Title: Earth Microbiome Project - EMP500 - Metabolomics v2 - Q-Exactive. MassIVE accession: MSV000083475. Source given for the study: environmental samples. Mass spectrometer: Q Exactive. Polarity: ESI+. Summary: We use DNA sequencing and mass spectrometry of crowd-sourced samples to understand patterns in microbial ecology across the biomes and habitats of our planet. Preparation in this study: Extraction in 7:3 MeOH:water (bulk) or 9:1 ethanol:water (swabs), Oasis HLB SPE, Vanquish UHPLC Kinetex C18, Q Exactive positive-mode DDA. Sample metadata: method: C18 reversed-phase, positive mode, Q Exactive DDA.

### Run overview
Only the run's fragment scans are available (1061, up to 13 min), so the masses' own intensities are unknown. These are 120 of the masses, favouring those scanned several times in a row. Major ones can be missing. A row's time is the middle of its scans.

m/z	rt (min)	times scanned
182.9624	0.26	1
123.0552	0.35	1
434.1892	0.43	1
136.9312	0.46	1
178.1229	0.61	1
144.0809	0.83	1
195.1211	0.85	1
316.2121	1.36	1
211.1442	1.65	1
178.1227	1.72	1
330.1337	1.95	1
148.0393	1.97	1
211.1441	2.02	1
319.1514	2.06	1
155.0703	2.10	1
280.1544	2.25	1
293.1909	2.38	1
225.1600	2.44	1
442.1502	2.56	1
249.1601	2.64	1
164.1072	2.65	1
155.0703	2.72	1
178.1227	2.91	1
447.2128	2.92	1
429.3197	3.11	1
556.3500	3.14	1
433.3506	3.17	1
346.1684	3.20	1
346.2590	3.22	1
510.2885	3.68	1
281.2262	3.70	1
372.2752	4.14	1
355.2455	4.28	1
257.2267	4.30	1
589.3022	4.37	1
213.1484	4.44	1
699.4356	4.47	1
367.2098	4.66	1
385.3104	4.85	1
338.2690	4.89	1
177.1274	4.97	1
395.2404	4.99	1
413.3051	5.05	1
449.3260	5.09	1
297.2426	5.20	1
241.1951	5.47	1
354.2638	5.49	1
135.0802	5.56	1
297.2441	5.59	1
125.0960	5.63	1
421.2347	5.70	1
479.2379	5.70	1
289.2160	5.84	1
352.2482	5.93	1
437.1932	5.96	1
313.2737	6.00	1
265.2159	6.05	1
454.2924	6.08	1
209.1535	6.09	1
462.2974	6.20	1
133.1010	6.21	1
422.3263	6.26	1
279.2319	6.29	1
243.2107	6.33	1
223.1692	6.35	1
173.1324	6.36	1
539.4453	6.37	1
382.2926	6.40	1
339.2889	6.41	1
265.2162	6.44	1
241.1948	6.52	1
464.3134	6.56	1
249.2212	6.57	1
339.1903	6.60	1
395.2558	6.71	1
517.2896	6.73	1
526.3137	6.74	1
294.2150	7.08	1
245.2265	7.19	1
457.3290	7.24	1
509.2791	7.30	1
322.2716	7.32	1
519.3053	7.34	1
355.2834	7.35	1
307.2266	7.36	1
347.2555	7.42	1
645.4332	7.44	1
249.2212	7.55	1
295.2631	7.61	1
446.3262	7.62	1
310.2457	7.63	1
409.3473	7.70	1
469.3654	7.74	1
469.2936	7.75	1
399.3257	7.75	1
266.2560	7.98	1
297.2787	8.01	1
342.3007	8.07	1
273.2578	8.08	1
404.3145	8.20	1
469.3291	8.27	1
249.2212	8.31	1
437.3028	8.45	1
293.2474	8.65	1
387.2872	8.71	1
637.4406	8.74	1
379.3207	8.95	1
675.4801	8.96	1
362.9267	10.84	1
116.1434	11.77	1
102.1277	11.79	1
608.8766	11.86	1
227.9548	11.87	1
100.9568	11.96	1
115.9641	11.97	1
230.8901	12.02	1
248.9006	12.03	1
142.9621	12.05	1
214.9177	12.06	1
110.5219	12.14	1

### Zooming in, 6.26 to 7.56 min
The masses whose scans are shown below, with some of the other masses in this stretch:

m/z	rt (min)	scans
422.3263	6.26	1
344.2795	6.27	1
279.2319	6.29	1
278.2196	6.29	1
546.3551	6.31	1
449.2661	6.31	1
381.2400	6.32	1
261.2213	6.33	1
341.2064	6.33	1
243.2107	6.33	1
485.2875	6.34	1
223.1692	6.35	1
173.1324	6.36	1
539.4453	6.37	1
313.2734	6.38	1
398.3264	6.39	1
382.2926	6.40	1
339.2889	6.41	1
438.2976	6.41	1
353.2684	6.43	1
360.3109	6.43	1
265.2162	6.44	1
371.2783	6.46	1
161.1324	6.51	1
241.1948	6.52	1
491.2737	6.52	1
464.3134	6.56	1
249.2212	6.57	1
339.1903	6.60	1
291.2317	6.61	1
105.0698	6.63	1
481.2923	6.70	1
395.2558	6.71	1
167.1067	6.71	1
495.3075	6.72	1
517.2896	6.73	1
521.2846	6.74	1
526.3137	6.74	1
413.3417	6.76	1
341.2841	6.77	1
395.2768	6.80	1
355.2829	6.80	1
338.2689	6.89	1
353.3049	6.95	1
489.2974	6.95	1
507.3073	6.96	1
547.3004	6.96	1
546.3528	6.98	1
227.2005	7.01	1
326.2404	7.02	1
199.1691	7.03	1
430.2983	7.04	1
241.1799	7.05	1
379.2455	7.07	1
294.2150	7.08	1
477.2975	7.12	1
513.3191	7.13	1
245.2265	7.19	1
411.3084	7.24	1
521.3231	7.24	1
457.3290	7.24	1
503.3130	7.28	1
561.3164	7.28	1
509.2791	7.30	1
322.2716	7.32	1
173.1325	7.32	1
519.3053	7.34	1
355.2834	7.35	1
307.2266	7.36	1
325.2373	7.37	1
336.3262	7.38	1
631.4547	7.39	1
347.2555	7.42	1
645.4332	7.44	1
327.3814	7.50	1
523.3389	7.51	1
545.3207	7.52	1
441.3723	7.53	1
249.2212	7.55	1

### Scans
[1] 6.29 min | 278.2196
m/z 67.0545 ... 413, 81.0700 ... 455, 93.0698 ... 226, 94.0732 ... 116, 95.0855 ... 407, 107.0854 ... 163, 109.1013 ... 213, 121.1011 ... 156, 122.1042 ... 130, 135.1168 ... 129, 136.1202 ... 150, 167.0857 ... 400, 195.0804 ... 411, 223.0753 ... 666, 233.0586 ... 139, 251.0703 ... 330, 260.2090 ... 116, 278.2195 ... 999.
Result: Composition C18H29O2+; not identified further. What was isolated is the M+1 isotope of that ion. (p = 0.98)

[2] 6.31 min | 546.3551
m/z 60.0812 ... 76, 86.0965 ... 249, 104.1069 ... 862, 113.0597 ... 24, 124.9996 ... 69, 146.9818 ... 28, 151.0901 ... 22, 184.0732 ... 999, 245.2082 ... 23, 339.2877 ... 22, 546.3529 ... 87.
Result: Tentatively the lipid LPC 20:3 (C28H52NO7P, [M+H]+). (p = 0.62).
Peaks: 546.3529: precursor; 184.0732: C5H15NO4P+; 124.9996: C2H6O4P+; 104.1069: C5H14NO+; 86.0965: C5H12N+; 60.0812: C3H10N+

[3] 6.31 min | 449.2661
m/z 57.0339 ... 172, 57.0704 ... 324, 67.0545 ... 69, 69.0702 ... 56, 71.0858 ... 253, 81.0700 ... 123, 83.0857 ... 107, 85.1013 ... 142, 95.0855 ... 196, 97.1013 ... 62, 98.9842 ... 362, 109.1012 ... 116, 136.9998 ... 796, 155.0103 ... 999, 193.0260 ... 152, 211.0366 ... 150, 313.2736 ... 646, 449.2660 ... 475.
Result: Low-mass fragments fit 109.1012 C8H13+, 97.1013 C7H13+, 95.0855 C7H11+, 85.1013 C6H13+, 83.0857 C6H11+, 81.0700 C6H9+, 71.0858 C5H11+, 69.0702 C5H9+, 67.0545 C5H7+, 57.0704 C4H9+, 57.0339 C3H5O+. Formula candidates: C22H42O7P+, score 0.42.

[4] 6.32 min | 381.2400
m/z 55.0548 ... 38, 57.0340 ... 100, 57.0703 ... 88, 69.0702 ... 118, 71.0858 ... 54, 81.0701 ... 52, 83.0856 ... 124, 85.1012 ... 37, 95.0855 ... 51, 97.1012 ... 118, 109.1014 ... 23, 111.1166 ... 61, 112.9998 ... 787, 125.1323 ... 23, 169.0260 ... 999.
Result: Best ion formula, uncertain: C23H34NaO3+. Another ion of the same compound would help confirm this. (p = 0.82).
Peaks: 169.0260: C9H6NaO2+; 111.1166: C8H15+; 97.1012: C7H13+; 95.0855: C7H11+; 83.0856: C6H11+; 81.0701: C6H9+; 71.0858: C5H11+; 69.0702: C5H9+; 57.0703: C4H9+; 57.0340: C3H5O+

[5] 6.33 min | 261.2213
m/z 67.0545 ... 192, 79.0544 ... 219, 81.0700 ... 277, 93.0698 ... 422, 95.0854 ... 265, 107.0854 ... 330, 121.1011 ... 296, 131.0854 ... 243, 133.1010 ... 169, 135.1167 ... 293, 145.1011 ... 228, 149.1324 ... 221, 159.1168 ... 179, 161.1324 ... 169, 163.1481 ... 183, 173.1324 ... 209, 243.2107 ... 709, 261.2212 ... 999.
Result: Tentatively the lipid FA 18:3 (C18H30O2, [M+H-H2O]+). (p = 0.54).
Peaks: 261.2212: precursor; 243.2107: C18H27+ loss of H2O; 173.1324: C13H17+ loss of C5H12O; 163.1481: C12H19+ loss of C6H10O; 161.1324: C12H17+; 159.1168: C12H15+; 149.1324: C11H17+; 145.1011: C11H13+; 135.1167: C10H15+; 133.1010: C10H13+; 131.0854: C10H11+; 107.0854: C8H11+; 95.0854: C7H11+; 93.0698: C7H9+; 81.0700: C6H9+; 79.0544: C6H7+; 67.0545: C5H7+

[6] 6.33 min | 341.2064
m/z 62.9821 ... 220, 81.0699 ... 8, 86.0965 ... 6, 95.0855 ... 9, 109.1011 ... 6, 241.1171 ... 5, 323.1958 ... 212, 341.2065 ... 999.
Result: Best ion formula, uncertain: C17H29N2O5+. A better scan would help confirm this.

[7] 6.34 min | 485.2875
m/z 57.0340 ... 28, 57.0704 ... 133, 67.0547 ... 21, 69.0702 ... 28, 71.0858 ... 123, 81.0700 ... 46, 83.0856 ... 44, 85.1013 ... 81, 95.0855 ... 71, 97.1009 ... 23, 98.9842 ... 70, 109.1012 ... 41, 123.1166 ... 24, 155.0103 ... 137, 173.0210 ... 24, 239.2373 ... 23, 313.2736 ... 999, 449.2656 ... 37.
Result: Tentative: LPG 16:0 (C22H45O9P, [M+H]+). Compound class: lysophosphatidylglycerol.
Peaks: 449.2656: C22H42O7P+ loss of 2 H2O; 313.2736: C19H37O3+; 239.2373: C16H31O+; 173.0210: C3H10O6P+; 155.0103: C3H8O5P+; 109.1012: C8H13+

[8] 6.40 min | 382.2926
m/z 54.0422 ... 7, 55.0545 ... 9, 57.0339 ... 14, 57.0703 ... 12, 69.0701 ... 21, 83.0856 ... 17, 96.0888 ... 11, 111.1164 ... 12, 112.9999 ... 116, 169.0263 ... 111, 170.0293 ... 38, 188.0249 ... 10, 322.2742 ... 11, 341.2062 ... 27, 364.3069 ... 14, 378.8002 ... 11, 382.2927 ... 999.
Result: Ion C20H41NNaO4+, likely [M+Na]+ of C20H41NO4; structure open. Another ion of the same compound would help confirm this. (p = 0.82).
Peaks: 382.2927: precursor; 322.2742: C20H36NO2+; 111.1164: C8H15+; 83.0856: C6H11+; 69.0701: C5H9+; 57.0703: C4H9+; 57.0339: C3H5O+; 55.0545: C4H7+

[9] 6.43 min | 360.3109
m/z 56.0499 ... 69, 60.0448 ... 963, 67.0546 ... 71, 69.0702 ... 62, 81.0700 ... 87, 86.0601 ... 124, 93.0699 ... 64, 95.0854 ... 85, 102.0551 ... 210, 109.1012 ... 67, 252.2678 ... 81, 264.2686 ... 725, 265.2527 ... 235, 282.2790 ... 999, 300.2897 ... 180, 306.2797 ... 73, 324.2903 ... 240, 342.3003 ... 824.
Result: Elutes with scan 8, and the two masses fit one molecule, C20H41NO4, as [M+Na]+ there and [M+H]+ here. [M+H]+ of Cer 20:0;O3, C20H41NO4; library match, given at the level the spectrum supports. Only the total of carbons and double bonds is known. Compound class: ceramide.
Peaks: 342.3003: C20H40NO3+ loss of H2O; 324.2903: C20H38NO2+ loss of 2 H2O; 306.2797: C20H36NO+ loss of 3 H2O; 300.2897: C18H38NO2+ loss of C2H4O2; 282.2790: C18H36NO+ loss of C2H6O3; 265.2527: C18H33O+; 264.2686: C18H34N+; 252.2678: C17H34N+; 109.1012: C8H13+; 102.0551: C4H8NO2+; 95.0854: C7H11+; 93.0699: C7H9+; 86.0601: C4H8NO+; 81.0700: C6H9+; 69.0702: C5H9+; 67.0546: C5H7+; 60.0448: C2H6NO+; 56.0499: C3H6N+

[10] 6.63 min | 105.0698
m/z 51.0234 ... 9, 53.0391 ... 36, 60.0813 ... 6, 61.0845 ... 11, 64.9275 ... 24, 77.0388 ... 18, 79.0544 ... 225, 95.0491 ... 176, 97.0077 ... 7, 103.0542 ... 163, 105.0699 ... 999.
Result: Composition C8H9+; not identified further.

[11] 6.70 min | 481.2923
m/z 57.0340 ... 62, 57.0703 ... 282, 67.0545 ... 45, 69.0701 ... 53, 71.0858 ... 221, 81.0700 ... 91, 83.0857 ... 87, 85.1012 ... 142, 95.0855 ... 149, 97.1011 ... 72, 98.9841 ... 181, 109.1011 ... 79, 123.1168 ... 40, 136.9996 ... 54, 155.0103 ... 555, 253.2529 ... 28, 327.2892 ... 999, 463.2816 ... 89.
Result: Best ion formula, uncertain: C23H46O8P+. (p = 0.79). Likely class: Glycerophospholipids.
Peaks: 463.2816: C23H44O7P+ loss of H2O; 327.2892: C20H39O3+; 155.0103: C3H8O5P+; 136.9996: C3H6O4P+; 109.1011: C8H13+; 98.9841: H4O4P+; 97.1011: C7H13+; 95.0855: C7H11+; 85.1012: C6H13+; 83.0857: C6H11+; 81.0700: C6H9+; 71.0858: C5H11+; 69.0701: C5H9+; 67.0545: C5H7+; 57.0703: C4H9+; 57.0340: C3H5O+

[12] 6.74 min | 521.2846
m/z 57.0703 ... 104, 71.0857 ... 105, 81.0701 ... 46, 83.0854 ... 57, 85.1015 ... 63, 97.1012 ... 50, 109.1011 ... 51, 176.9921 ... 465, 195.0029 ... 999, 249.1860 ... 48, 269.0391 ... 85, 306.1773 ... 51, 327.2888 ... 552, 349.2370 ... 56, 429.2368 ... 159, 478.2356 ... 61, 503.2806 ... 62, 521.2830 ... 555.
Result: Tentatively the lipid LPG 17:0 (C23H47O9P, [M+Na]+). Another ion of the same compound would help confirm this. (p = 0.59).
Peaks: 521.2830: precursor; 429.2368: C20H39NaO6P+ loss of C3H8O3; 349.2370: C21H33O4+; 327.2888: C20H39O3+; 195.0029: C3H9NaO6P+; 176.9921: C3H7NaO5P+; 109.1011: C8H13+; 97.1012: C7H13+; 85.1015: C6H13+; 83.0854: C6H11+; 81.0701: C6H9+; 71.0857: C5H11+; 57.0703: C4H9+

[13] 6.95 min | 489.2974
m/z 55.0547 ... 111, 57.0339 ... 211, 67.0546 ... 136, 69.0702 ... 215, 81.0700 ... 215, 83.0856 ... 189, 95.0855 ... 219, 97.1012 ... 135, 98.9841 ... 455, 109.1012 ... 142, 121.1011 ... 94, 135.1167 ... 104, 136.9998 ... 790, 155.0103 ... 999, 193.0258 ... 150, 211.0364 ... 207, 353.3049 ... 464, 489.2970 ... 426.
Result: Formula candidates: C25H46O7P+, score 0.51. If right, neutral C25H45O7P, [M+H]+. Assuming C25H46O7P+: peaks explained: 353.3049 C22H41O3+, 211.0364 C6H12O6P+, 193.0258 C6H10O5P+, 155.0103 C3H8O5P+, 136.9998 C3H6O4P+, 135.1167 C10H15+, 109.1012 C8H13+, 98.9841 H4O4P+, 97.1012 C7H13+, 95.0855 C7H11+, 83.0856 C6H11+, 81.0700 C6H9+, 69.0702 C5H9+, 67.0546 C5H7+, 57.0339 C3H5O+, 55.0547 C4H7+.

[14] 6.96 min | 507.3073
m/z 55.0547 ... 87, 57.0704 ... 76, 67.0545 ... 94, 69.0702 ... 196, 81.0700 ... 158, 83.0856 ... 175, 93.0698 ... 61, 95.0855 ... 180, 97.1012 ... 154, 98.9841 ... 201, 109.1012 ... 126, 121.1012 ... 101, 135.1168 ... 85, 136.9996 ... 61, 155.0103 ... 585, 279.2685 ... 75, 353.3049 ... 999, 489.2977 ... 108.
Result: Losses from the precursor: H2O to 489.2977. Formula candidates: C25H48O8P+, score 0.74. If right, neutral C25H47O8P, [M+H]+. Assuming C25H48O8P+: fragment formulas: 489.2977 C25H46O7P+, 353.3049 C22H41O3+, 279.2685 C19H35O+, 155.0103 C3H8O5P+, 136.9996 C3H6O4P+, 135.1168 C10H15+, 109.1012 C8H13+, 98.9841 H4O4P+, 97.1012 C7H13+, 95.0855 C7H11+, 93.0698 C7H9+, 83.0856 C6H11+, 81.0700 C6H9+, 69.0702 C5H9+, 67.0545 C5H7+, 57.0704 C4H9+, 55.0547 C4H7+.

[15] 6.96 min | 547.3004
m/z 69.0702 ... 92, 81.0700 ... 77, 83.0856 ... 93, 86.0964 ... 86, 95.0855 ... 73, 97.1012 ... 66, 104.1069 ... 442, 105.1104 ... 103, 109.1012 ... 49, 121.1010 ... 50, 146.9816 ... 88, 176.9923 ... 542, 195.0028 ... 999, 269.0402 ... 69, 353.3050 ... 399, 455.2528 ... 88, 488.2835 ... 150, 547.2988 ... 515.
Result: Tentatively the lipid LPG 19:1 (C25H49O9P, [M+Na]+). (p = 0.55).
Peaks: 547.2988: precursor; 455.2528: C22H41NaO6P+ loss of C3H8O3; 353.3050: C22H41O3+; 269.0402: C6H15NaO8P+; 195.0028: C3H9NaO6P+; 176.9923: C3H7NaO5P+; 146.9816: C2H5NaO4P+; 109.1012: C8H13+; 97.1012: C7H13+; 95.0855: C7H11+; 83.0856: C6H11+; 81.0700: C6H9+; 69.0702: C5H9+

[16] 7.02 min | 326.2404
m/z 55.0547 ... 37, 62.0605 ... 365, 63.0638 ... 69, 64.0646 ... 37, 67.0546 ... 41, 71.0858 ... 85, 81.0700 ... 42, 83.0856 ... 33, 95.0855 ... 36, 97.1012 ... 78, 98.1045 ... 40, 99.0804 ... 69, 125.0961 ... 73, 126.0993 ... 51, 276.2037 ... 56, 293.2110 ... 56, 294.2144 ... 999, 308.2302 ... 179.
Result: Composition C19H33O4+; not identified further. What was isolated is the M+1 isotope of that ion.

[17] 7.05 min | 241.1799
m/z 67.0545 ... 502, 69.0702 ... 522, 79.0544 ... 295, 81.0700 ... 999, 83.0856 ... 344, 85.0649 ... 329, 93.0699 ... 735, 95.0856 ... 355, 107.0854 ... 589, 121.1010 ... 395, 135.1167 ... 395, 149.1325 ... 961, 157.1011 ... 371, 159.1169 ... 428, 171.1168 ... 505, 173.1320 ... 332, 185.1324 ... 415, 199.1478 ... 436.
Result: Tentatively the lipid FA 12:2;O ethyl ester (C14H24O3, [M+H]+). (p = 0.55).
Peaks: 173.1320: C13H17+; 171.1168: C13H15+; 159.1169: C12H15+; 157.1011: C12H13+; 149.1325: C11H17+ loss of C3H8O3; 135.1167: C10H15+; 107.0854: C8H11+; 95.0856: C7H11+; 93.0699: C7H9+; 85.0649: C5H9O+; 83.0856: C6H11+; 81.0700: C6H9+; 79.0544: C6H7+; 69.0702: C5H9+; 67.0545: C5H7+

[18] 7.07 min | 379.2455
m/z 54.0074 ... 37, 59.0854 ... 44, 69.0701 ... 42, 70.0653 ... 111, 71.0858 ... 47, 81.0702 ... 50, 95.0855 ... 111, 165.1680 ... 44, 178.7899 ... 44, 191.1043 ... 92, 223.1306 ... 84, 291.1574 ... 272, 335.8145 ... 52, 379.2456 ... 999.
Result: Low-mass fragments fit 95.0855 C7H11+, 81.0702 C6H9+, 71.0858 C5H11+, 70.0653 C4H8N+, 69.0701 C5H9+, 59.0854 C4H11+. Possible markers: 70.0653 (proline immonium).

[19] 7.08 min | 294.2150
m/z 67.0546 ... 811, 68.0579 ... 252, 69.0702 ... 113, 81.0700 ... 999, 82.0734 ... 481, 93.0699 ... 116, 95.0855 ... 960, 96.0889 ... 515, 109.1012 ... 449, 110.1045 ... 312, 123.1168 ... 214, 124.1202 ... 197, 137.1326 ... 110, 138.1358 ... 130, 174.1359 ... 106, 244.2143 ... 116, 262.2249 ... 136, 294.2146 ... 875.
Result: Low-mass fragments fit 137.1326 C10H17+, 123.1168 C9H15+, 109.1012 C8H13+, 95.0855 C7H11+, 93.0699 C7H9+, 81.0700 C6H9+, 69.0702 C5H9+, 67.0546 C5H7+.

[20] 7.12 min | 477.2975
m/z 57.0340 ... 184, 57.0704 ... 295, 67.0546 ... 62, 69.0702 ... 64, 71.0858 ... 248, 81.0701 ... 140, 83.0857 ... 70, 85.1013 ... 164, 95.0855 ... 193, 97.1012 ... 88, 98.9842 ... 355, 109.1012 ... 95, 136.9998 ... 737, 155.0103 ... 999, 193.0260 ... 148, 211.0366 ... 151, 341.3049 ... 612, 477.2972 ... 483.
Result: Best ion formula, uncertain: C24H46O7P+. Another ion of the same compound would help confirm this. (p = 0.88).
Peaks: 477.2972: precursor; 341.3049: C21H41O3+; 211.0366: C6H12O6P+; 193.0260: C6H10O5P+; 155.0103: C3H8O5P+; 136.9998: C3H6O4P+; 109.1012: C8H13+; 98.9842: H4O4P+; 97.1012: C7H13+; 95.0855: C7H11+; 85.1013: C6H13+; 83.0857: C6H11+; 81.0701: C6H9+; 71.0858: C5H11+; 69.0702: C5H9+; 67.0546: C5H7+; 57.0704: C4H9+; 57.0340: C3H5O+

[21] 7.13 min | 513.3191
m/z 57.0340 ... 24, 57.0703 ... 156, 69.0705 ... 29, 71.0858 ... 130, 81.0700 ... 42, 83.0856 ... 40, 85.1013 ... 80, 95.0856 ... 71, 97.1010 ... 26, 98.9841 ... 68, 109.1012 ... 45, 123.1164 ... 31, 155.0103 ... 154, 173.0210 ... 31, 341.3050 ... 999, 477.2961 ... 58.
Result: Likely the lipid LPG 18:0 (C24H49O9P, [M+H]+). (p = 0.71).
Peaks: 477.2961: C24H46O7P+ loss of 2 H2O; 341.3050: C21H41O3+; 155.0103: C3H8O5P+; 109.1012: C8H13+; 98.9841: H4O4P+; 95.0856: C7H11+; 85.1013: C6H13+; 81.0700: C6H9+; 71.0858: C5H11+; 57.0703: C4H9+

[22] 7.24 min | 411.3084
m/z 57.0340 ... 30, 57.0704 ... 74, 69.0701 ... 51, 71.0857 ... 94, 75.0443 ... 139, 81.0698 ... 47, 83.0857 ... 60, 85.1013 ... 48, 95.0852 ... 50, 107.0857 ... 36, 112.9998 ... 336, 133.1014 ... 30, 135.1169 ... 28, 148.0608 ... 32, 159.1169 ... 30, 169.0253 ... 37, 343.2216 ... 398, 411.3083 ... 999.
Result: Low-mass fragments fit 159.1169 C12H15+, 148.0608 C5H10NO4+, 135.1169 C10H15+, 133.1014 C10H13+, 107.0857 C8H11+, 95.0852 C7H11+, 85.1013 C6H13+, 83.0857 C6H11+, 81.0698 C6H9+, 75.0443 C3H7O2+, 71.0857 C5H11+, 69.0701 C5H9+, 57.0704 C4H9+.

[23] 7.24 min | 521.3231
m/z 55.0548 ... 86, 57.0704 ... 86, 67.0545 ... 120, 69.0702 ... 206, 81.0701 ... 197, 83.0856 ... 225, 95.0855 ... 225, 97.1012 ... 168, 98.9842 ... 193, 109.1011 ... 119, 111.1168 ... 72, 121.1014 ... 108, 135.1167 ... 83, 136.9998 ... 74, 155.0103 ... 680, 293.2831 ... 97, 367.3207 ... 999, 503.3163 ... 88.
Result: Best ion formula, uncertain: C31H46NaO5+. Another ion of the same compound would help confirm this. (p = 0.52).
Peaks: 367.3207: C23H43O3+; 293.2831: C20H37O+; 135.1167: C10H15+; 111.1168: C8H15+; 109.1011: C8H13+; 97.1012: C7H13+; 95.0855: C7H11+; 83.0856: C6H11+; 81.0701: C6H9+; 69.0702: C5H9+; 67.0545: C5H7+; 57.0704: C4H9+; 55.0548: C4H7+

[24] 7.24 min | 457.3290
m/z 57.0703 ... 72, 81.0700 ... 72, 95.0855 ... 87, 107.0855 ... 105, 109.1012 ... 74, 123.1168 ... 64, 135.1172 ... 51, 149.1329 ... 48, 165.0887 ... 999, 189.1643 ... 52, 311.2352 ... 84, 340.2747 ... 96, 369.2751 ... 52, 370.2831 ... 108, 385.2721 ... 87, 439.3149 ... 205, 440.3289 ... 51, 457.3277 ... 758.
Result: Best ion formula, uncertain: C27H46NaO4+. Another ion of the same compound would help confirm this. (p = 0.88).
Peaks: 457.3277: precursor; 385.2721: C23H38NaO3+ loss of C4H8O; 370.2831: C23H39NaO2+•; 311.2352: C20H32NaO+; 189.1643: C14H21+; 165.0887: C8H14NaO2+; 149.1329: C11H17+; 135.1172: C10H15+; 123.1168: C9H15+; 109.1012: C8H13+; 107.0855: C8H11+; 95.0855: C7H11+; 81.0700: C6H9+; 57.0703: C4H9+

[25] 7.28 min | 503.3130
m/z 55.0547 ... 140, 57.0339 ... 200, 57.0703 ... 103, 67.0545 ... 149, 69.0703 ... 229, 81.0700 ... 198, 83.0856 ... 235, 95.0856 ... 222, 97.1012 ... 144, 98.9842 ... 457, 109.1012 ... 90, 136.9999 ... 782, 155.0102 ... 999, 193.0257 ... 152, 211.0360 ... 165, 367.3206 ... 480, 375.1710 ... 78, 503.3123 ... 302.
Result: Best ion formula, uncertain: C31H44NaO4+. Another ion of the same compound would help confirm this. (p = 0.55).
Peaks: 503.3123: precursor; 211.0360: C11H8NaO3+; 193.0257: C11H6NaO2+; 109.1012: C8H13+; 97.1012: C7H13+; 95.0856: C7H11+; 83.0856: C6H11+; 81.0700: C6H9+; 69.0703: C5H9+; 67.0545: C5H7+; 57.0703: C4H9+; 57.0339: C3H5O+; 55.0547: C4H7+

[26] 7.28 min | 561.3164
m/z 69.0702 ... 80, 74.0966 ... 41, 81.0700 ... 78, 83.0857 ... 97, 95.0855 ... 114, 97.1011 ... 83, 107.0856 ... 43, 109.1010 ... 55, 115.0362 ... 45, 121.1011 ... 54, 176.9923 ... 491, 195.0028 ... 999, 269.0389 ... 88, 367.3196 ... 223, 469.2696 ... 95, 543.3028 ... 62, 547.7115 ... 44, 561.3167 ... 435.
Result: Ion C26H51NaO9P+, likely [M+Na]+ of C26H51O9P; structure open. (p = 0.97). Likely class: Glycerophospholipids.
Peaks: 561.3167: precursor; 469.2696: C23H43NaO6P+ loss of C3H8O3; 367.3196: C23H43O3+; 195.0028: C3H9NaO6P+; 176.9923: C3H7NaO5P+; 115.0362: C3H8NaO3+; 109.1010: C8H13+; 107.0856: C8H11+; 97.1011: C7H13+; 95.0855: C7H11+; 83.0857: C6H11+; 81.0700: C6H9+; 69.0702: C5H9+

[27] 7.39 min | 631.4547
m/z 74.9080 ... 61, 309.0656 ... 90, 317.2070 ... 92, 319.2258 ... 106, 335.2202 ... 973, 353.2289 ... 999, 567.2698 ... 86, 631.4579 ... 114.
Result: Best ion formula, uncertain: C36H64NaO7+. (p = 0.73).
Peaks: 631.4579: precursor; 353.2289: C18H34NaO5+; 335.2202: C18H32NaO4+; 319.2258: C20H31O3+

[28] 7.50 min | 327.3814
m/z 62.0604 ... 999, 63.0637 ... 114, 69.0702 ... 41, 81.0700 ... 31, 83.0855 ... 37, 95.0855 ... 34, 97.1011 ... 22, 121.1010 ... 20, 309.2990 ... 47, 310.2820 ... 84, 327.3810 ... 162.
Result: Best ion formula, uncertain: C22H48N+. What was isolated is the M+1 isotope of that ion.

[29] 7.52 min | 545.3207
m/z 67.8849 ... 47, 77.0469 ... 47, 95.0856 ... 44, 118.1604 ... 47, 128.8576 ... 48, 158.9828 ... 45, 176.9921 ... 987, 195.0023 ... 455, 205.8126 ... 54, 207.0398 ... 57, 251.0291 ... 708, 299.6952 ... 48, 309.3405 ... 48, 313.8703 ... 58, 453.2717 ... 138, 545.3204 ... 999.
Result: Likely the lipid LPG O-20:2 (C26H51O8P, [M+Na]+). (p = 0.71).
Peaks: 545.3204: precursor; 251.0291: C6H13NaO7P+; 207.0398: C5H13NaO5P+; 195.0023: C3H9NaO6P+; 176.9921: C3H7NaO5P+; 95.0856: C7H11+

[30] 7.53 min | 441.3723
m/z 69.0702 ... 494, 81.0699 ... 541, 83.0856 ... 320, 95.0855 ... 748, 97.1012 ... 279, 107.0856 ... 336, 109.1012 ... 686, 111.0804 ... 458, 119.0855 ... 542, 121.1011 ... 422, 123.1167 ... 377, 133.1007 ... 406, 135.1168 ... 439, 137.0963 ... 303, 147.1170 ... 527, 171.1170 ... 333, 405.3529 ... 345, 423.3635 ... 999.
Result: Ion C30H49O2+, likely [M+H]+ of C30H48O2; structure open. (p = 0.82). Likely class: Steroids and steroid derivatives.
Peaks: 171.1170: C13H15+; 147.1170: C11H15+; 137.0963: C9H13O+; 135.1168: C10H15+; 133.1007: C10H13+; 123.1167: C9H15+; 119.0855: C9H11+; 111.0804: C7H11O+; 109.1012: C8H13+; 107.0856: C8H11+; 97.1012: C7H13+; 95.0855: C7H11+; 83.0856: C6H11+; 81.0699: C6H9+; 69.0702: C5H9+

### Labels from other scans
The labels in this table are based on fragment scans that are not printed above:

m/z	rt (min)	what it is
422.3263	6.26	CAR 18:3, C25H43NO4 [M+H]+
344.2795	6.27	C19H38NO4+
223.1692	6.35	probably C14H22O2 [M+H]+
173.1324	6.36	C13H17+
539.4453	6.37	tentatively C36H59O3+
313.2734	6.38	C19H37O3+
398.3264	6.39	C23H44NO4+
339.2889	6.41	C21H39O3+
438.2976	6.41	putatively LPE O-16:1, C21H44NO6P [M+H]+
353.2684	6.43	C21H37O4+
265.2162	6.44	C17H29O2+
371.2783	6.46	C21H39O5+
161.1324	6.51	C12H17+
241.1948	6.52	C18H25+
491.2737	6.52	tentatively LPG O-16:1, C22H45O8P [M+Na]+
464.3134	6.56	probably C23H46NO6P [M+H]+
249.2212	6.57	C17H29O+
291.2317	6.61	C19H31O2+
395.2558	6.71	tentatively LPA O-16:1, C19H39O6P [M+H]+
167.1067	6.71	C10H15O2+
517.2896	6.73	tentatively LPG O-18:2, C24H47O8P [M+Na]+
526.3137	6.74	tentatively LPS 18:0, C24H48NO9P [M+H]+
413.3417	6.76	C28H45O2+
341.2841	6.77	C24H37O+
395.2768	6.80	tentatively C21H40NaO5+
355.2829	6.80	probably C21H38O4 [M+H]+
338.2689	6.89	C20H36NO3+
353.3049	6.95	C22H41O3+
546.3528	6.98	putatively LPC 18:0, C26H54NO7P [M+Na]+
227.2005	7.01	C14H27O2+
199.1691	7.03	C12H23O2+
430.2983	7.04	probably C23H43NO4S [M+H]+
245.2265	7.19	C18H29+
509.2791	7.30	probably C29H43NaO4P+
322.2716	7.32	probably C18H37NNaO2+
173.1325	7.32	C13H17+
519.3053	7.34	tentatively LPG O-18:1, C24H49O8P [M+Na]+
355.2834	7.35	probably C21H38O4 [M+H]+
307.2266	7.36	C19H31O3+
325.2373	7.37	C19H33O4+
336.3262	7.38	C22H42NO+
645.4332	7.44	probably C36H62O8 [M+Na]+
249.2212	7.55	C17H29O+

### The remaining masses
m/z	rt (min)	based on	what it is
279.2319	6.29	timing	probably [M+H]+ of the molecule that gives 261.2213 (tentatively FA 18:3)
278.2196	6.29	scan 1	perhaps an isotope peak of C18H29O2+
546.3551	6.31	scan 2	tentatively LPC 20:3, C28H52NO7P [M+H]+
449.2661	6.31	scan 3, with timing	probably [M+H-2H2O]+ of the molecule that gives 485.2875 (tentatively LPG 16:0 or an isomer)
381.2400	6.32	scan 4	tentatively C23H34NaO3+
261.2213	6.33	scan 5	tentatively FA 18:3, C18H30O2 [M+H-H2O]+
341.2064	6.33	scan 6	tentatively C17H29N2O5+
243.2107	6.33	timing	probably [M+H-2H2O]+ of the molecule that gives 261.2213 (tentatively FA 18:3)
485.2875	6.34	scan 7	tentatively LPG 16:0 or an isomer, C22H45O9P [M+H]+
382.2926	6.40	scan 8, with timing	probably [M+Na]+ of the molecule that gives 360.3109 (putatively Cer 20:0;O3)
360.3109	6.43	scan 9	putatively Cer 20:0;O3, C20H41NO4 [M+H]+
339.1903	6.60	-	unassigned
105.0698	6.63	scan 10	probably C8H9+
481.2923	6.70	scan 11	tentatively C23H46O8P+
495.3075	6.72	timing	probably [M+H]+ of the molecule that gives 517.2896 (tentatively LPG O-18:2)
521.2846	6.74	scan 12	tentatively LPG 17:0, C23H47O9P [M+Na]+
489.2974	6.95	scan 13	unassigned
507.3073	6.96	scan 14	unassigned
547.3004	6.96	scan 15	tentatively LPG 19:1, C25H49O9P [M+Na]+
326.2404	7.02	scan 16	perhaps an isotope peak of C19H33O4+
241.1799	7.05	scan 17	tentatively FA 12:2;O ethyl ester, C14H24O3 [M+H]+
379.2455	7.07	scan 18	unassigned
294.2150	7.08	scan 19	unassigned
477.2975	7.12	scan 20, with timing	probably [M+H-2H2O]+ of the molecule that gives 513.3191 (likely LPG 18:0)
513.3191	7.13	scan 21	likely LPG 18:0, C24H49O9P [M+H]+
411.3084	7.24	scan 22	unassigned
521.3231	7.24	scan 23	tentatively C31H46NaO5+
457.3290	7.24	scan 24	tentatively C27H46NaO4+
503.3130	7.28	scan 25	tentatively C31H44NaO4+
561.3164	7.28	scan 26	probably C26H51O9P [M+Na]+
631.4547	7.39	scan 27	tentatively C36H64NaO7+
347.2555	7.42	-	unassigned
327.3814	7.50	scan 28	perhaps an isotope peak of C22H48N+
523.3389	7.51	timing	probably [M+H]+ of the molecule that gives 545.3207 (likely LPG O-20:2)
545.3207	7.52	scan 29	likely LPG O-20:2, C26H51O8P [M+Na]+
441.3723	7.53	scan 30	probably C30H48O2 [M+H]+

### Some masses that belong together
- At 6.33 min, 3 masses probably come from one molecule, tentatively FA 18:3 (C18H30O2): 261.2213 [M+H-H2O]+, 279.2319 [M+H]+ and 243.2107 [M+H-2H2O]+.
- At 6.34 min, 2 masses probably come from one molecule, tentatively LPG 16:0 or an isomer (C22H45O9P): 485.2875 [M+H]+ and 449.2661 [M+H-2H2O]+.
- At 6.43 min, 2 masses probably come from one molecule, putatively Cer 20:0;O3 (C20H41NO4): 360.3109 [M+H]+ and 382.2926 [M+Na]+.
- At 6.73 min, 2 masses probably come from one molecule, tentatively LPG O-18:2 (C24H47O8P): 517.2896 [M+Na]+ and 495.3075 [M+H]+.
- At 7.13 min, 2 masses probably come from one molecule, likely LPG 18:0 (C24H49O9P): 513.3191 [M+H]+ and 477.2975 [M+H-2H2O]+.
- At 7.52 min, 2 masses probably come from one molecule, likely LPG O-20:2 (C26H51O8P): 545.3207 [M+Na]+ and 523.3389 [M+H]+.